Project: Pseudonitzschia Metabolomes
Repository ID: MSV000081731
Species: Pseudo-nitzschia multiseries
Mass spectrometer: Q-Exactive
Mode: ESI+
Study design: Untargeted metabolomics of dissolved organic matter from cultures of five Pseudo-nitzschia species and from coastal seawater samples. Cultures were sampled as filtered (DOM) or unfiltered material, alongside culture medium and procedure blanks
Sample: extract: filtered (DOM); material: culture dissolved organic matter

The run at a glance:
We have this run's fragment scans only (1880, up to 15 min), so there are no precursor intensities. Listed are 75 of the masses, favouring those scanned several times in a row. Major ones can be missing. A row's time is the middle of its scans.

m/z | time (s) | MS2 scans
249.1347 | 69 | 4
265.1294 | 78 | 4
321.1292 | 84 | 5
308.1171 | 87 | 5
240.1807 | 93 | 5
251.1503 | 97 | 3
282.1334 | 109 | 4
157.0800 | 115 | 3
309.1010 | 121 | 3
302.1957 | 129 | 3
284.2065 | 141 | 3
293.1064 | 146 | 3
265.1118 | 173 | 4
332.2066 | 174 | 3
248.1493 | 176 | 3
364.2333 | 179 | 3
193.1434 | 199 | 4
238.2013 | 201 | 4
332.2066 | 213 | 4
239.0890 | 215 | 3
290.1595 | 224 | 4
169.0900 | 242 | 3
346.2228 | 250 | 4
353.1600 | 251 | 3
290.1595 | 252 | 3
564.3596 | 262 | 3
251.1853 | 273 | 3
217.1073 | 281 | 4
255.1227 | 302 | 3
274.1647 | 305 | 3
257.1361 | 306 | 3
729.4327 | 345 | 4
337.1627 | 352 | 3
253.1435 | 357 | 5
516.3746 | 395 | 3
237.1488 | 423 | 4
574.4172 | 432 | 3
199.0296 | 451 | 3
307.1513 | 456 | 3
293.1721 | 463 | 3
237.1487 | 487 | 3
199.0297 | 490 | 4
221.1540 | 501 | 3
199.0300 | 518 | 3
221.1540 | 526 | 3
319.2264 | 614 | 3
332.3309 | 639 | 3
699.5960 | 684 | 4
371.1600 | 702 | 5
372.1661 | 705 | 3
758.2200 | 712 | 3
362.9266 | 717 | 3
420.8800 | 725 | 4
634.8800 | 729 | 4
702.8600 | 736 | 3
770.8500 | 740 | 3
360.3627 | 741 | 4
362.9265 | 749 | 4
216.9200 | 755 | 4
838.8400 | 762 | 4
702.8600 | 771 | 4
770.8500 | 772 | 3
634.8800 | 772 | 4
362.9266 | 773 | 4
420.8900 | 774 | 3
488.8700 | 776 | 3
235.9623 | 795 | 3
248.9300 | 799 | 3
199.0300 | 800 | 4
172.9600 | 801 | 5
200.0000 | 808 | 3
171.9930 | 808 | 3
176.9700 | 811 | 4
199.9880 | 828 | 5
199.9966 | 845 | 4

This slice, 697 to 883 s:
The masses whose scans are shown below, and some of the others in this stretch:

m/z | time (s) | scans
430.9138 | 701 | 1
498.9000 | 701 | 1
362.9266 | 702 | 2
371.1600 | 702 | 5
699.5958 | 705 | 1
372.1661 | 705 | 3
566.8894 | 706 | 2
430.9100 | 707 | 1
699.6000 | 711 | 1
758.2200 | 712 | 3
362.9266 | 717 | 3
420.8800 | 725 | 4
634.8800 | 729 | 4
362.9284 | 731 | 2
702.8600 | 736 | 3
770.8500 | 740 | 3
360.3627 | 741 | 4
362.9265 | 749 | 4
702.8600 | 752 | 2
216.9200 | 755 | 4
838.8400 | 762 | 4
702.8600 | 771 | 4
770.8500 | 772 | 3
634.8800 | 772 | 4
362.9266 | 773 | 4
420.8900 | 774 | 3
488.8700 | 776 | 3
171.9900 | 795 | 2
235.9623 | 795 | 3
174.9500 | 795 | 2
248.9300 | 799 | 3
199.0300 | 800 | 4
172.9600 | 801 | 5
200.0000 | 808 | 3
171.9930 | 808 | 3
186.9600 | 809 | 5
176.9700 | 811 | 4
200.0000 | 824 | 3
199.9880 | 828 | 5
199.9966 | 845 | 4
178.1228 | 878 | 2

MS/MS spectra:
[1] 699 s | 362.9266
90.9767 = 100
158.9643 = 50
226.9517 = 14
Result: Reads as salt cluster ion. Estimated probability 0.94.

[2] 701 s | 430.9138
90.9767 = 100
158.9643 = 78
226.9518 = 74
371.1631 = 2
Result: Reads as salt cluster ion. Estimated probability 0.84.

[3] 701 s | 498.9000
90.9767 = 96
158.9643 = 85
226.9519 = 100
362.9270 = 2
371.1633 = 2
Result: Reads as salt cluster ion. Estimated probability 0.96.

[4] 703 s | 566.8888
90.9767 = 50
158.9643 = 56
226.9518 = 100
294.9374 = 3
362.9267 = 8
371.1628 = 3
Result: Reads as salt cluster ion. Estimated probability 0.80.

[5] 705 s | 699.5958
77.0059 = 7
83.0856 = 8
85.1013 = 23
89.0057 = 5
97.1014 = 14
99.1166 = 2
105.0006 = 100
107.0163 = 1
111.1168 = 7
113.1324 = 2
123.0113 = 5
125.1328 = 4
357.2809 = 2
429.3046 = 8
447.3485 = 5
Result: Tentative composition C42H83O5S+. Estimated probability 0.58.
Assigned peaks: 77.0059 C2H5OS+ | 83.0856 C6H11+ | 85.1013 C6H13+ | 89.0057 C3H5OS+ | 97.1014 C7H13+ | 105.0006 C3H5O2S+ | 111.1168 C8H15+ | 123.0113 C3H7O3S+ | 429.3046 C24H45O4S+
Possible structures for C42H82O5S [M+H]+ (probability): octadecyl 3-(3-octadecoxy-3-oxopropyl)sulfinylpropanoate, CCCCCCCCCCCCCCCCCCOC(=O)CCS(=O)CCC(=O)OCCCCCCCCCCCCCCCCCC: 23% | CC(C)CCCCCCCCCCCCCCCOC(=O)CC[S+]([O-])CCC(=O)OCCCCCCCCCCCCCCCC(C)C (in silico): 3% | something else: 74%

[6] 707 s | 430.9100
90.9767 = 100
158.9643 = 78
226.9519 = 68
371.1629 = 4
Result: Reads as salt cluster ion. Estimated probability 0.80.

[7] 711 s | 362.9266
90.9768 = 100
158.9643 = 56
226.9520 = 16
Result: Reads as salt cluster ion. Estimated probability 0.94.

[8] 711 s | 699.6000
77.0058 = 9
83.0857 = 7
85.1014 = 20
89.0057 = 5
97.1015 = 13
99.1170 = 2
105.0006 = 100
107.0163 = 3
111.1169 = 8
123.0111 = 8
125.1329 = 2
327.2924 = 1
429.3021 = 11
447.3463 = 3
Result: Tentative composition C42H83O5S+. Estimated probability 0.58.
Assigned peaks: 77.0058 C2H5OS+ | 83.0857 C6H11+ | 85.1014 C6H13+ | 89.0057 C3H5OS+ | 97.1015 C7H13+ | 105.0006 C3H5O2S+ | 111.1169 C8H15+ | 123.0111 C3H7O3S+ | 429.3021 C24H45O4S+
Possible structures for C42H82O5S [M+H]+ (probability): octadecyl 3-(3-octadecoxy-3-oxopropyl)sulfinylpropanoate, CCCCCCCCCCCCCCCCCCOC(=O)CCS(=O)CCC(=O)OCCCCCCCCCCCCCCCCCC: 23% | CC(C)CCCCCCCCCCCCCCCOC(=O)CC[S+]([O-])CCC(=O)OCCCCCCCCCCCCCCCC(C)C (in silico): 3% | something else: 74%

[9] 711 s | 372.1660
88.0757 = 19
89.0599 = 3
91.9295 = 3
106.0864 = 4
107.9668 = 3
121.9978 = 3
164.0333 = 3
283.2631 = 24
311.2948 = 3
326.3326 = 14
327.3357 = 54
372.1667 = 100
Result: Tentative composition C17H26NO8+. The call may need more than this one scan.

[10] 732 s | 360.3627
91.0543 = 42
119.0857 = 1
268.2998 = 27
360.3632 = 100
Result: Cetalkonium, CCCCCCCCCCCCCCCC[N+](C)(C)Cc1ccccc1 or a close isomer (C25H46N, [M]+). Estimated probability 0.97.
Assigned peaks: 91.0543 C7H7+ | 268.2998 C18H38N+ (C7H8 lost) | 360.3632 C25H46N+ (precursor)

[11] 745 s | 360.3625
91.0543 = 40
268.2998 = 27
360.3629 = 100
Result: Cetalkonium, CCCCCCCCCCCCCCCC[N+](C)(C)Cc1ccccc1 or a close isomer (C25H46N, [M]+). Estimated probability 0.97. Class: Benzene and substituted derivatives.
Assigned peaks: 91.0543 C7H7+ | 268.2998 C18H38N+ (C7H8 lost) | 360.3629 C25H46N+ (precursor)

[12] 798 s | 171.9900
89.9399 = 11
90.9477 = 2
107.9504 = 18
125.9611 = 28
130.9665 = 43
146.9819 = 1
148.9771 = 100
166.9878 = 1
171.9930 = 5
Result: Reads as inorganic or metal-containing ion. Estimated probability 0.80.

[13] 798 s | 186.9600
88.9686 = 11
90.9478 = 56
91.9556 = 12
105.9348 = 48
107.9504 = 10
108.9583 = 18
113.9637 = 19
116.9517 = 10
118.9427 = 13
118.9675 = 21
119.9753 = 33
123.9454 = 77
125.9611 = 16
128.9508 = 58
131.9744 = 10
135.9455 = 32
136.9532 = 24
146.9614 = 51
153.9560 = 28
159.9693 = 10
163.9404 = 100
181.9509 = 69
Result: Reads as inorganic or metal-containing ion. Estimated probability 0.80.

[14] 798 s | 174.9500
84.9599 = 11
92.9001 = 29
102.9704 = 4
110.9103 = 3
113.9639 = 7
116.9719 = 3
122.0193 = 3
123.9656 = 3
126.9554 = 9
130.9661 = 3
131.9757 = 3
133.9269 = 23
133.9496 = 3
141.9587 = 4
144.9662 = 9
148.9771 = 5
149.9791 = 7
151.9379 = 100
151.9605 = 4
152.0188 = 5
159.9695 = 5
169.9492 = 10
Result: Reads as inorganic or metal-containing ion. Estimated probability 0.80.

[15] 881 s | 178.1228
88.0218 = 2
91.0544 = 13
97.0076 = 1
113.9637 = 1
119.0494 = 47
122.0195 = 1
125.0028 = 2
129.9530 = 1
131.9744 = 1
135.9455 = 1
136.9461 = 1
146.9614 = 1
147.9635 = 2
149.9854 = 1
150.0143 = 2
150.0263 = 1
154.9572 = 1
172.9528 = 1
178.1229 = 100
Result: The ion is C11H16NO+. Estimated probability 1.00.
Assigned peaks: 91.0544 C7H7+ (C4H9NO lost) | 119.0494 C8H7O+ (C3H9N lost) | 178.1229 C11H16NO+ (precursor)
Possible structures for C11H16NO [M]+ (probability): trimethyl(phenacyl)azanium, C[N+](C)(C)CC(=O)c1ccccc1: 51% | something else: 49%

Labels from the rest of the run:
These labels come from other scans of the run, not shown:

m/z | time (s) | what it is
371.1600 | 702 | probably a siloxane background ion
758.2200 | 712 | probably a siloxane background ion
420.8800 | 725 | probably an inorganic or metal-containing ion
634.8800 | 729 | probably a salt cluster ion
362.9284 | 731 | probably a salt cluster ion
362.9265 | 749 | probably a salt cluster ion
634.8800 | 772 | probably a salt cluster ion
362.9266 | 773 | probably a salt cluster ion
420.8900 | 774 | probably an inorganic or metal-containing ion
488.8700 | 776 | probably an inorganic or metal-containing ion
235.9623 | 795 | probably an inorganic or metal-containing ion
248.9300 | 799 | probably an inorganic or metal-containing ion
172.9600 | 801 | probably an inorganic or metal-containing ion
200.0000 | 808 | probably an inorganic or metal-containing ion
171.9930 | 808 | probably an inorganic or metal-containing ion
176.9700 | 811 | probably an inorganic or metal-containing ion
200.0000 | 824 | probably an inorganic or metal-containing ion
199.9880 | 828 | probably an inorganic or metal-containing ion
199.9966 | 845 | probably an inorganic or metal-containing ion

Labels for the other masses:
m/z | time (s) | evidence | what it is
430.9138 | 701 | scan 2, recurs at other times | probably a salt cluster ion (perhaps background, or a peak's tail)
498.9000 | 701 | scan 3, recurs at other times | probably a salt cluster ion (perhaps background, or a peak's tail)
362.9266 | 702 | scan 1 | probably a salt cluster ion
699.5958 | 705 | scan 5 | tentatively C42H83O5S+
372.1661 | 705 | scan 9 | tentatively C17H26NO8+
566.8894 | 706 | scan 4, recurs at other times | probably a salt cluster ion (perhaps background, or a peak's tail)
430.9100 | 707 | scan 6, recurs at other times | probably a salt cluster ion (perhaps background, or a peak's tail)
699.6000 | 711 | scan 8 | tentatively C42H83O5S+
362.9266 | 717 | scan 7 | probably a salt cluster ion
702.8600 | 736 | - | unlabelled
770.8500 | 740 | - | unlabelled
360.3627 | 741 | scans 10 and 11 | Cetalkonium or an isomer, C25H46N [M]+, usually a lab contaminant
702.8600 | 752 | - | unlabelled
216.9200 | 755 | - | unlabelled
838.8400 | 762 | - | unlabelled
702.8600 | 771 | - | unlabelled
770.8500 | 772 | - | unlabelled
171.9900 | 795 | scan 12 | probably an inorganic or metal-containing ion
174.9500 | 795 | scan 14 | probably an inorganic or metal-containing ion
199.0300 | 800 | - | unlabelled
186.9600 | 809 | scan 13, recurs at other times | probably an inorganic or metal-containing ion (perhaps background, or a peak's tail)
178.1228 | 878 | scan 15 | C11H16NO+